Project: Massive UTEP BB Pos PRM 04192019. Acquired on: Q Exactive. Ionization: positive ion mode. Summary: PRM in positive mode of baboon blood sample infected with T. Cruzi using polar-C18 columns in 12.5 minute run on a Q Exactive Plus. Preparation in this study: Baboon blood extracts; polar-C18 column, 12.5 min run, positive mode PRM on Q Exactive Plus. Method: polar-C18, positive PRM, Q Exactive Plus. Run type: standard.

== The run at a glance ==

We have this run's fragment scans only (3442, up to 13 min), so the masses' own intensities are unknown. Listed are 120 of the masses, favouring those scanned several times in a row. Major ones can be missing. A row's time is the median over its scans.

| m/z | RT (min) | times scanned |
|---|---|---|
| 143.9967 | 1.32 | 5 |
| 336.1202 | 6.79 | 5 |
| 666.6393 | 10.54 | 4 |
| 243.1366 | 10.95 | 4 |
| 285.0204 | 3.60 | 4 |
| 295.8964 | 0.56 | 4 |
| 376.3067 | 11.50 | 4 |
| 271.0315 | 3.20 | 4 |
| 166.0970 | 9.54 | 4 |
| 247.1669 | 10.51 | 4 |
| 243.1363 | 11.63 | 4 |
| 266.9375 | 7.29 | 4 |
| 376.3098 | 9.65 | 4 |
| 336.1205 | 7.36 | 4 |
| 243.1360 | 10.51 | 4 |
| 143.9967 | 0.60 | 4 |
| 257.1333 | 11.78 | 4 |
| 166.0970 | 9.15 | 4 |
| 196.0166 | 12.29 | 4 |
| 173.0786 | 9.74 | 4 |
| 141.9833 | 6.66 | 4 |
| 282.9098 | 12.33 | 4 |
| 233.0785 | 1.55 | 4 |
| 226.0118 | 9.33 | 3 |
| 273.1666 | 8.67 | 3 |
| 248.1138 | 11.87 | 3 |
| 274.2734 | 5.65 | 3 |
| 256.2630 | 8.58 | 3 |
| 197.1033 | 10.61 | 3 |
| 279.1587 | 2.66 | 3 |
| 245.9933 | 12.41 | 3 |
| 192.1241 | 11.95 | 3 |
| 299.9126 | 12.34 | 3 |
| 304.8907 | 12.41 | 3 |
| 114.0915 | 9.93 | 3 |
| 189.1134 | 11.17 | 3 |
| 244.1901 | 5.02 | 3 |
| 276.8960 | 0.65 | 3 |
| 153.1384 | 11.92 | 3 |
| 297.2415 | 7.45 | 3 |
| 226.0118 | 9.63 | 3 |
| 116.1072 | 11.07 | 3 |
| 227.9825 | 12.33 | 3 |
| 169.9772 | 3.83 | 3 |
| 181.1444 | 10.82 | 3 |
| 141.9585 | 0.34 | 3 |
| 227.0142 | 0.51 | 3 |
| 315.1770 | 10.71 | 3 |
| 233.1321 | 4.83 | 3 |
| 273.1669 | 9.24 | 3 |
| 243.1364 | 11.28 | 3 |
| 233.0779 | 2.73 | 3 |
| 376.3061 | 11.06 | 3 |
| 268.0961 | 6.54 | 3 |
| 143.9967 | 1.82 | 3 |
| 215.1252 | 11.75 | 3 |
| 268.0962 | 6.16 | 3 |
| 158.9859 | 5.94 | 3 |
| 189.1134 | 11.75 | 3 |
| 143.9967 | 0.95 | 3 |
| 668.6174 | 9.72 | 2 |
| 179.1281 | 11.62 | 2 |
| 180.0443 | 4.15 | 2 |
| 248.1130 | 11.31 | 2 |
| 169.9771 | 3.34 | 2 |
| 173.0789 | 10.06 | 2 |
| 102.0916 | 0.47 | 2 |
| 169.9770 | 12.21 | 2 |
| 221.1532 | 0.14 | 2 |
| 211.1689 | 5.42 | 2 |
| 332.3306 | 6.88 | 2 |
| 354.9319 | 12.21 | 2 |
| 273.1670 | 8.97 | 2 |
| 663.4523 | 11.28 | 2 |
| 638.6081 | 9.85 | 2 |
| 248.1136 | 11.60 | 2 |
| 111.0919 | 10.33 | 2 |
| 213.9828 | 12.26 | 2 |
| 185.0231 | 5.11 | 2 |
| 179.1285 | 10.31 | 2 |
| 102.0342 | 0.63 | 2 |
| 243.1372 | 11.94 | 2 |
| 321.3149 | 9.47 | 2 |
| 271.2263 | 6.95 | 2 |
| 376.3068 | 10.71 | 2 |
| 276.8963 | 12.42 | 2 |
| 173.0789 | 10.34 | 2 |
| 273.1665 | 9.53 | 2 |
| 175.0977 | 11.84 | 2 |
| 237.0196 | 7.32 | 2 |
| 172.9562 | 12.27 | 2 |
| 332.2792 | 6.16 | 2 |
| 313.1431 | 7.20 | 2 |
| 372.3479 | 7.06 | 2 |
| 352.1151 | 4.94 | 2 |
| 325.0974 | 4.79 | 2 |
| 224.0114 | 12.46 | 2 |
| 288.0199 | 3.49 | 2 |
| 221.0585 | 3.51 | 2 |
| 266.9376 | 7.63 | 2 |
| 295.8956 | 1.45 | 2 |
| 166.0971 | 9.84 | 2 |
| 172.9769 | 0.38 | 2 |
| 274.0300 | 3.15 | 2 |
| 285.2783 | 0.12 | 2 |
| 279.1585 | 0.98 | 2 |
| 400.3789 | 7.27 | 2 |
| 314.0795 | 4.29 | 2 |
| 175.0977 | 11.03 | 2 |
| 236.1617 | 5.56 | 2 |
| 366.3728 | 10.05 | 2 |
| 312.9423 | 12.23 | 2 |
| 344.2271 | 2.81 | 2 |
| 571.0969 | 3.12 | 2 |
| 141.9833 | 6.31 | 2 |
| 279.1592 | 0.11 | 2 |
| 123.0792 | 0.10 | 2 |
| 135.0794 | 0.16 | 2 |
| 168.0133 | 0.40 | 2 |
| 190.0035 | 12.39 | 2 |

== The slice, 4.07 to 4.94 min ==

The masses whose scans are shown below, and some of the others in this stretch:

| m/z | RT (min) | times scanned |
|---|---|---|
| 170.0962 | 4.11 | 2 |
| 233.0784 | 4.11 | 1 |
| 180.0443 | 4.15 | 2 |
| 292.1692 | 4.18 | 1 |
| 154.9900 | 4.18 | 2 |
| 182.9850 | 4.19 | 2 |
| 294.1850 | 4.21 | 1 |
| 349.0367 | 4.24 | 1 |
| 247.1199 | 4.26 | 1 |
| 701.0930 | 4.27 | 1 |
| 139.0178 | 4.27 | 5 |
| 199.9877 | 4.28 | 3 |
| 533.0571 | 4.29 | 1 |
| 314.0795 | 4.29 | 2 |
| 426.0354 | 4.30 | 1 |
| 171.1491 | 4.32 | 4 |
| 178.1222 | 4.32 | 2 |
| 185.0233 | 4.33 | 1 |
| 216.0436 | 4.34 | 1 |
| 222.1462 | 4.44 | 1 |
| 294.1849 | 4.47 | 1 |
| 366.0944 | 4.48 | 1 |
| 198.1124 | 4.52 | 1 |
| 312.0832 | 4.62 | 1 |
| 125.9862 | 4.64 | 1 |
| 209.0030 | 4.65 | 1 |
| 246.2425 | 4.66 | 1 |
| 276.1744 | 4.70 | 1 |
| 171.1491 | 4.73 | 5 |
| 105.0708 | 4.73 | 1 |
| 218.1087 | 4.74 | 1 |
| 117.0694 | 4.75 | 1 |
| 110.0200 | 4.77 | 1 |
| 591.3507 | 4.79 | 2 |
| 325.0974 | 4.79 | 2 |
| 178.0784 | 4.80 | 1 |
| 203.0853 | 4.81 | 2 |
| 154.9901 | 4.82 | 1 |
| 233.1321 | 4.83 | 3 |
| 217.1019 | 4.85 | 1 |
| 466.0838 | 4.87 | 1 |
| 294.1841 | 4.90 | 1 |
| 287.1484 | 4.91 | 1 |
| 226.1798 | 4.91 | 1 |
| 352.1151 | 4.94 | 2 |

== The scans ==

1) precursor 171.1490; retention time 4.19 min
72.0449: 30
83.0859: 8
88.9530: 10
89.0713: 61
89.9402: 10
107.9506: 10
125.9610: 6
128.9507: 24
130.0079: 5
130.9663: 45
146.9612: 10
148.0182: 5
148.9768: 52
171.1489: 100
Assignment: [M+H]+ of C9H18N2O; best candidate, uncertain: 3-Cyclohexyl-1,1-dimethylurea, CN(C)C(=O)NC1CCCCC1.

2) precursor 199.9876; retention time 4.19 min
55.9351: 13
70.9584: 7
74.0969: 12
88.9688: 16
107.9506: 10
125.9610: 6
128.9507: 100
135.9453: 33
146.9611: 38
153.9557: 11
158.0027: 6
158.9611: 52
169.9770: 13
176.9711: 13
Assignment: Reads as inorganic or metal-containing ion.

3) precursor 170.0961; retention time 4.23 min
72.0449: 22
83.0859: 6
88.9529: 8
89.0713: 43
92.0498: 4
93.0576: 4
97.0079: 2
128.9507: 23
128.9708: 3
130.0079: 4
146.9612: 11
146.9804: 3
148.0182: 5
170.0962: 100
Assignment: Best ion formula, uncertain: C12H12N+.

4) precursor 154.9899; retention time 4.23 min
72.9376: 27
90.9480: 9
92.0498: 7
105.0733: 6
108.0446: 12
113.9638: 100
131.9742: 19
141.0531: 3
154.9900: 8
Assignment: Reads as inorganic or metal-containing ion.

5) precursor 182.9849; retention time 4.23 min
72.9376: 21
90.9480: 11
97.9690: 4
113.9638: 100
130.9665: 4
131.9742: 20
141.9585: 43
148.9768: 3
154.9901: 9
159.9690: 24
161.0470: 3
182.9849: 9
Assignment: Reads as inorganic or metal-containing ion.

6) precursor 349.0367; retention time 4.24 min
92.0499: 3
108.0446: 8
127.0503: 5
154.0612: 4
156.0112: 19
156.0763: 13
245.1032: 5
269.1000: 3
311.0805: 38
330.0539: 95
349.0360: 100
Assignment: Best ion formula, uncertain: C12H14KN4O4S+. Much of the strong signal is not assigned to this ion.

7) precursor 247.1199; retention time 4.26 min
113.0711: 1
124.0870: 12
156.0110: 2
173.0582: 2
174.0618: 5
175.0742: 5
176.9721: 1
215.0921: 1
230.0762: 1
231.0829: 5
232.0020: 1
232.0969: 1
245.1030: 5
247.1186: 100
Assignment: Fragments with one fitting formula: 124.0870 C6H10N3+, 113.0711 C5H9N2O+.

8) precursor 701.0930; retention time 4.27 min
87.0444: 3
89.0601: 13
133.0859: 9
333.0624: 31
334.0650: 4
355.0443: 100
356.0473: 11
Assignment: Fragments with one fitting formula: 133.0859 C6H13O3+, 89.0601 C4H9O2+. Formula candidates: C29H26NaO19+ 0.13.

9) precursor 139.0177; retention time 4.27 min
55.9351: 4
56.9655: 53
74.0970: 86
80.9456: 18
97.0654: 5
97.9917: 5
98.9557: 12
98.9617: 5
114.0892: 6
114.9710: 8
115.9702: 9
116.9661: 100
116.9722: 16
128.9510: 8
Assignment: Reads as inorganic or metal-containing ion. A better scan would help confirm this.

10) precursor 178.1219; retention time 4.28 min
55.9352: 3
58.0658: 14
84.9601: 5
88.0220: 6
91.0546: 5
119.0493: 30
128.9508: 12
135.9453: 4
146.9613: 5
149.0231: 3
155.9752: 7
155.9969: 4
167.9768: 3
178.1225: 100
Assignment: [M]+ of C11H16NO, probably trimethyl(phenacyl)azanium, C[N+](C)(C)CC(=O)c1ccccc1.
Ranked candidates for C11H16NO [M]+: trimethyl(phenacyl)azanium, C[N+](C)(C)CC(=O)c1ccccc1 (0.73) | none of these (0.27)
Peaks: 58.0658: C3H8N+ dimethyliminium | 91.0546: C7H7+ loss of C4H9NO | 119.0493: C8H7O+ loss of C3H9N | 178.1225: C11H16NO+ precursor

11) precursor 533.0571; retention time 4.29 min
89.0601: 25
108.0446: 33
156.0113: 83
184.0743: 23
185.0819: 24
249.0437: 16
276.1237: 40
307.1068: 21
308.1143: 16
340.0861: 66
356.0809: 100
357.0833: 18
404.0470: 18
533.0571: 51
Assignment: Fragments with one fitting formula: 108.0446 C6H6NO+, 89.0601 C4H9O2+. Possible markers: 89.0601 (polyethylene glycol unit).

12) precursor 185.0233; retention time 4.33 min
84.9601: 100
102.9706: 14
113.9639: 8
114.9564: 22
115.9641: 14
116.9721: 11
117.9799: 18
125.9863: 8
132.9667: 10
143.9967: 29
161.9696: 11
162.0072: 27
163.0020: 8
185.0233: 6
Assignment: Reads as inorganic or metal-containing ion.

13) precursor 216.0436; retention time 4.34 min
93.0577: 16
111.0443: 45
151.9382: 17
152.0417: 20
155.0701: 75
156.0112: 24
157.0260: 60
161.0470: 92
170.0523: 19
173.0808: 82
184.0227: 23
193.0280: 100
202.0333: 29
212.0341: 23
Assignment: Fragments with one fitting formula: 111.0443 C6H7O2+.

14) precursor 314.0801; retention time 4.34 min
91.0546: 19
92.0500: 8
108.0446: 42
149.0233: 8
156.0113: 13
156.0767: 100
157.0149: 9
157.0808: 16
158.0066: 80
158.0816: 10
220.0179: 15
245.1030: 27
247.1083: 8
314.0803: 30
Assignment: Formula candidates: C12H16N3O5S+ 0.58. The first would be C12H15N3O5S as [M+H]+. Assuming C12H16N3O5S+: fragments: 220.0179 C9H6N3O2S+, 158.0816 C7H12NO3+, 156.0767 C6H10N3O2+, 156.0113 C6H6NO2S+, 149.0233 C8H5O3+, 108.0446 C6H6NO+, 92.0500 C6H6N+, 91.0546 C7H7+.

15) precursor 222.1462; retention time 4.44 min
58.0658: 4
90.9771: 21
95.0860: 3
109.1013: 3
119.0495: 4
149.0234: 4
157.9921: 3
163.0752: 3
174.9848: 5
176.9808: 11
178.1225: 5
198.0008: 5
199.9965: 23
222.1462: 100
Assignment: Fragments with one fitting formula: 109.1013 C8H13+, 95.0860 C7H11+, 58.0658 C3H8N+.

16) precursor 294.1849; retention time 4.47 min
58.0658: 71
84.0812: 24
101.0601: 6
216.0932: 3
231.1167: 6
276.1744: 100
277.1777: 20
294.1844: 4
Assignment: [M+H]+ of C20H23NO; best candidate, uncertain: E-10-Hydroxyamitriptyline, CN(C)CCC=C1c2ccccc2CC(O)c2ccccc21. Class: Dibenzocycloheptenes.
Ranked candidates for C20H23NO [M+H]+: E-10-Hydroxyamitriptyline, CN(C)CCC=C1c2ccccc2CC(O)c2ccccc21 (0.70) | CN(C)CCCC1(O)c2ccccc2C=Cc2ccccc21 (0.07) | none of these (0.23)
Peaks: 58.0658: C3H8N+ | 84.0812: C5H10N+ | 231.1167: C18H15+ | 276.1744: C20H22N+ loss of H2O | 294.1844: C20H24NO+ precursor

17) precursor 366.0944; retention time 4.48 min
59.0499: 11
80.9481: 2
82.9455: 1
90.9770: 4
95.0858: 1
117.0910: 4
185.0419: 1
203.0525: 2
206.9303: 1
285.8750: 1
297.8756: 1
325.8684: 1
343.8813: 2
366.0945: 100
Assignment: Fragments with one fitting formula: 117.0910 C6H13O2+, 95.0858 C7H11+, 59.0499 C3H7O+.

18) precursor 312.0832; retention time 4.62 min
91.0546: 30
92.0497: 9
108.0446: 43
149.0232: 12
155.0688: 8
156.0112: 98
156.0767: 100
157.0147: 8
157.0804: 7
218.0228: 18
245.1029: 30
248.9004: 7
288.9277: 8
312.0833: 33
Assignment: Formula candidates: C13H18N3O2S2+ 0.50. The first would be C13H17N3O2S2 as [M+H]+. Assuming C13H18N3O2S2+: fragments: 156.0767 C6H10N3O2+, 156.0112 C6H6NO2S+, 108.0446 C6H6NO+, 92.0497 C6H6N+, 91.0546 C7H7+. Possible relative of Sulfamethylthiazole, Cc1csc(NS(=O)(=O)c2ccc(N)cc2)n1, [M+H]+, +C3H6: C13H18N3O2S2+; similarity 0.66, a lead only.

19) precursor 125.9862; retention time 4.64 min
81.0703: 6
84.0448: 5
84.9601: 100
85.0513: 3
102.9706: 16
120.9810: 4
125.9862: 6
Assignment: Probably not a sample metabolite as such: calcium adduct ion, CaC3H4NO2+.

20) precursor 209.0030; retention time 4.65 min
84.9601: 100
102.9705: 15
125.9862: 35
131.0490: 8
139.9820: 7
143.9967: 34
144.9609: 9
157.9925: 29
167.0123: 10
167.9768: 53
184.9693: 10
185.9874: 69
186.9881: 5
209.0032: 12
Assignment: Reads as inorganic or metal-containing ion.

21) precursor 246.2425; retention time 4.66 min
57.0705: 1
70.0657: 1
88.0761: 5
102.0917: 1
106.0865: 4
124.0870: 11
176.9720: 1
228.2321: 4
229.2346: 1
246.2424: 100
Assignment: The ion is C14H32NO2+. Class: Fatty Acyls.
Peaks: 57.0705: C4H9+ loss of C10H23NO2 | 228.2321: C14H30NO+ loss of H2O | 246.2424: C14H32NO2+ precursor

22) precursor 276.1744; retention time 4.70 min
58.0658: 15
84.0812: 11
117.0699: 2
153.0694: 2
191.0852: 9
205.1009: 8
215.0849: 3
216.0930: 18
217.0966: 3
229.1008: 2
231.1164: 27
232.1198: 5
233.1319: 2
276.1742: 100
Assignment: [M+H]+ of C20H21N, probably cyclobenzaprine, CN(C)CCC=C1c2ccccc2C=Cc2ccccc21. Class: Dibenzocycloheptenes.
Ranked candidates for C20H21N [M+H]+: cyclobenzaprine, CN(C)CCC=C1c2ccccc2C=Cc2ccccc21 (0.75) | none of these (0.25)
Peaks: 58.0658: C3H8N+ dimethyliminium | 84.0812: C5H10N+ loss of C15H12 | 117.0699: C9H9+ loss of C11H13N | 153.0694: C12H9+ loss of C8H13N | 191.0852: C15H11+ loss of C5H11N | 205.1009: C16H13+ loss of C4H9N | 216.0930: C17H12+• | 231.1164: C18H15+ loss of C2H7N | 233.1319: C18H17+ loss of C2H5N | 276.1742: C20H22N+ precursor

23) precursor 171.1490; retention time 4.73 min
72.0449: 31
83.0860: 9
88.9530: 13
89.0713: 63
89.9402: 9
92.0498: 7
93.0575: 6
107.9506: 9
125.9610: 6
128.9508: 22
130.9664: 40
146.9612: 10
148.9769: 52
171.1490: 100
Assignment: [M+H]+ of C9H18N2O; best candidate, uncertain: 3-Cyclohexyl-1,1-dimethylurea, CN(C)C(=O)NC1CCCCC1.

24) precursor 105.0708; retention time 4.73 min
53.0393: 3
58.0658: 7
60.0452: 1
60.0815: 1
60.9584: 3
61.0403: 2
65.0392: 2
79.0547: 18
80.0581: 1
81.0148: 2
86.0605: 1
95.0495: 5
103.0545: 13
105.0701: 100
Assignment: Fragments with one fitting formula: 103.0545 C8H7+, 79.0547 C6H7+, 65.0392 C5H5+, 53.0393 C4H5+.

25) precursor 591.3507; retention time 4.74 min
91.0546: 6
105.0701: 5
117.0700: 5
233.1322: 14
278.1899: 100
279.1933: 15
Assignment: Fragments with one fitting formula: 105.0701 C8H9+, 91.0546 C7H7+.

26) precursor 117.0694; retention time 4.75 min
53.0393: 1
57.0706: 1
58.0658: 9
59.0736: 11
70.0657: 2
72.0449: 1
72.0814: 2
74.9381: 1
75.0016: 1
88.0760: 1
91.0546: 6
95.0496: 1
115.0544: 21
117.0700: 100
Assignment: The ion is C9H9+.

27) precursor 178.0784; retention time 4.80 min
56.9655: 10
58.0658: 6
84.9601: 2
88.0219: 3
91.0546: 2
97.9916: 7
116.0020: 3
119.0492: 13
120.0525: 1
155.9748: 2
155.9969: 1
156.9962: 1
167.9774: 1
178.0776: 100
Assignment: Not annotated.

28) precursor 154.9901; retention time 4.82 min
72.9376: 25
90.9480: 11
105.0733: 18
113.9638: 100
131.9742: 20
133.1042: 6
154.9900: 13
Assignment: Reads as inorganic or metal-containing ion.

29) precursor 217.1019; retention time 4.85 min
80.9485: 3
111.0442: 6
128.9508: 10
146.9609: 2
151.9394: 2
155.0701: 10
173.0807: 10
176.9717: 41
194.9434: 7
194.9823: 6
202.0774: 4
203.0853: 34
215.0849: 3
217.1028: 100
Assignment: Best ion formula, uncertain: C17H13+. This spectrum alone may not be enough to confirm it.

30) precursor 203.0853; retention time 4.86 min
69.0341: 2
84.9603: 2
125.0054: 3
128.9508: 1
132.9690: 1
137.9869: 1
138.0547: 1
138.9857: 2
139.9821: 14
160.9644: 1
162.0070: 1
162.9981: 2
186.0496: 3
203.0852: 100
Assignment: Fragments with one fitting formula: 69.0341 C4H5O+.

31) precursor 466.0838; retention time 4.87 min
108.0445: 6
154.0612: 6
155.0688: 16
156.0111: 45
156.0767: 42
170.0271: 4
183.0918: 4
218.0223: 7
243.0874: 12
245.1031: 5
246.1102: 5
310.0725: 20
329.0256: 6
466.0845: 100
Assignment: [M+H]+ of C18H19N5O6S2; best candidate, uncertain: COc1cc(NS(=O)(=O)c2ccc(NS(=O)(=O)c3ccc(N)cc3)cc2)nc(OC)n1. Class: Benzene and substituted derivatives.
Ranked candidates for C18H19N5O6S2 [M+H]+: COc1cc(NS(=O)(=O)c2ccc(NS(=O)(=O)c3ccc(N)cc3)cc2)nc(OC)n1 (0.62) | COc1ncnc(NS(=O)(=O)c2ccc(NS(=O)(=O)c3ccc(N)cc3)cc2)c1OC (0.08) | none of these (0.30)
Peaks: 108.0445: C6H6NO+ | 154.0612: C6H8N3O2+ | 155.0688: C6H9N3O2+• | 156.0111: C6H6NO2S+ | 156.0767: C6H10N3O2+ | 170.0271: C7H8NO2S+ | 329.0256: C12H13N2O5S2+ loss of C6H7N3O | 466.0845: C18H20N5O6S2+ precursor

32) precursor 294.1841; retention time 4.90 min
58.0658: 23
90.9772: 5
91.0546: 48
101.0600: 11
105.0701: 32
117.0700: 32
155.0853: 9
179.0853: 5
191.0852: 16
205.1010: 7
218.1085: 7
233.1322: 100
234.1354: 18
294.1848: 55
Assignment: [M+H]+ of C20H23NO, probably Amitriptylinoxide, C[N+](C)([O-])CCC=C1c2ccccc2CCc2ccccc21. Class: Dibenzocycloheptenes.
Ranked candidates for C20H23NO [M+H]+: Amitriptylinoxide, C[N+](C)([O-])CCC=C1c2ccccc2CCc2ccccc21 (0.81) | none of these (0.19)
Peaks: 58.0658: C3H8N+ dimethyliminium | 91.0546: C7H7+ benzyl/tropylium | 105.0701: C8H9+ loss of C12H15NO | 117.0700: C9H9+ loss of C11H15NO | 155.0853: C12H11+ loss of C8H13NO | 179.0853: C14H11+ loss of C6H13NO | 191.0852: C15H11+ loss of C5H13NO | 205.1010: C16H13+ loss of C4H11NO | 233.1322: C18H17+ loss of C2H7NO | 294.1848: C20H24NO+ precursor

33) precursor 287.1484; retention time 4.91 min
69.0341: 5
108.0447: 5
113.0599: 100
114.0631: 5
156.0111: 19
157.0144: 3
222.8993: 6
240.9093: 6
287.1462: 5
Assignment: Best ion formula, uncertain: C14H23O6+. This spectrum alone may not be enough to confirm it.
Ranked candidates for C14H22O6 [M+H]+: C=C(C)C(=O)OCCOCCOCCOC(=O)C(=C)C (0.41) | none of these (0.59)
Peaks: 69.0341: C4H5O+ | 113.0599: C6H9O2+ loss of C8H14O4 | 287.1462: C14H23O6+ precursor

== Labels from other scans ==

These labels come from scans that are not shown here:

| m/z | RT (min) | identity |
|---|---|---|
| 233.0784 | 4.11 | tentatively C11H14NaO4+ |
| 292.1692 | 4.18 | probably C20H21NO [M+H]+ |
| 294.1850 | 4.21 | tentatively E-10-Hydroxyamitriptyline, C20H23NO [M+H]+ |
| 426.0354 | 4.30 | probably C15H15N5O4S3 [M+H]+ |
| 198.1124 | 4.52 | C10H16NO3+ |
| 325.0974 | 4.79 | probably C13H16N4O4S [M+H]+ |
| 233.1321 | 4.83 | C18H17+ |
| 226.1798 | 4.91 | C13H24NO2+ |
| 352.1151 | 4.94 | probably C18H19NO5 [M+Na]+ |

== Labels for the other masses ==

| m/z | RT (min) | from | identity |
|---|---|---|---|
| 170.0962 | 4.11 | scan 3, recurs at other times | tentatively C12H12N+ (perhaps background, or a peak's tail) |
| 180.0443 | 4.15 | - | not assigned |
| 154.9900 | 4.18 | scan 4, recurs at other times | probably an inorganic or metal-containing ion (perhaps background, or a peak's tail) |
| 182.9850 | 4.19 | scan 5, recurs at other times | probably an inorganic or metal-containing ion (perhaps background, or a peak's tail) |
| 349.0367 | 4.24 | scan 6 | tentatively C12H14KN4O4S+ (the spectrum may be mixed) |
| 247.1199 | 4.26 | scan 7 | not assigned |
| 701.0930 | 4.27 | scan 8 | not assigned |
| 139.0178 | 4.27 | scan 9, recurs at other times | probably an inorganic or metal-containing ion (perhaps background, or a peak's tail) |
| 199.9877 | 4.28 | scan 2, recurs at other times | probably an inorganic or metal-containing ion (perhaps background, or a peak's tail) |
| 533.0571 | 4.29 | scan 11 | not assigned |
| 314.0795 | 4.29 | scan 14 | not assigned |
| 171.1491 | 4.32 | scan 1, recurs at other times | tentatively 3-Cyclohexyl-1,1-dimethylurea, C9H18N2O [M+H]+ (perhaps background, or a peak's tail) |
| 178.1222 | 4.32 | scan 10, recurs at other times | likely trimethyl(phenacyl)azanium, C11H16NO [M]+ (perhaps background, or a peak's tail) |
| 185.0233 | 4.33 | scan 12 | probably an inorganic or metal-containing ion |
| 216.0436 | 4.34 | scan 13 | not assigned |
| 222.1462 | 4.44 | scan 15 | not assigned |
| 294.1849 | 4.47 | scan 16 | tentatively E-10-Hydroxyamitriptyline, C20H23NO [M+H]+ |
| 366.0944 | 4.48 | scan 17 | not assigned |
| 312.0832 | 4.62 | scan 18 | not assigned |
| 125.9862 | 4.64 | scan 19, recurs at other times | probably a calcium adduct ion (perhaps background, or a peak's tail) |
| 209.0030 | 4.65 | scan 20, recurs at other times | probably an inorganic or metal-containing ion (perhaps background, or a peak's tail) |
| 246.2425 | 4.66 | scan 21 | C14H32NO2+ |
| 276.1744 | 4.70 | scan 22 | likely cyclobenzaprine, C20H21N [M+H]+ |
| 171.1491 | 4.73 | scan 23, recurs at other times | tentatively 3-Cyclohexyl-1,1-dimethylurea, C9H18N2O [M+H]+ (perhaps background, or a peak's tail) |
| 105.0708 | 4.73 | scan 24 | not assigned |
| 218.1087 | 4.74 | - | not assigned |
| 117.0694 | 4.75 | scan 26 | probably C9H9+ |
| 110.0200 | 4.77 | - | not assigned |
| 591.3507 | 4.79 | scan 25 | not assigned |
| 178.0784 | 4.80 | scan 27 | not assigned |
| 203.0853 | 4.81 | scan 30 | not assigned |
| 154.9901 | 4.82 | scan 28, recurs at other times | probably an inorganic or metal-containing ion (perhaps background, or a peak's tail) |
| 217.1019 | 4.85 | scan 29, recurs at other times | tentatively C17H13+ (perhaps background, or a peak's tail) |
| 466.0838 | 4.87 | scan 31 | tentatively COc1cc(NS(=O)(=O)c2ccc(NS(=O)(=O)c3ccc(N)cc3)cc2)nc(OC)n1, C18H19N5O6S2 [M+H]+, often an added standard |
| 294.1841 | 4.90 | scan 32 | likely Amitriptylinoxide, C20H23NO [M+H]+ |
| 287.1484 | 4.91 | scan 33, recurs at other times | tentatively C14H23O6+ (perhaps background, or a peak's tail) |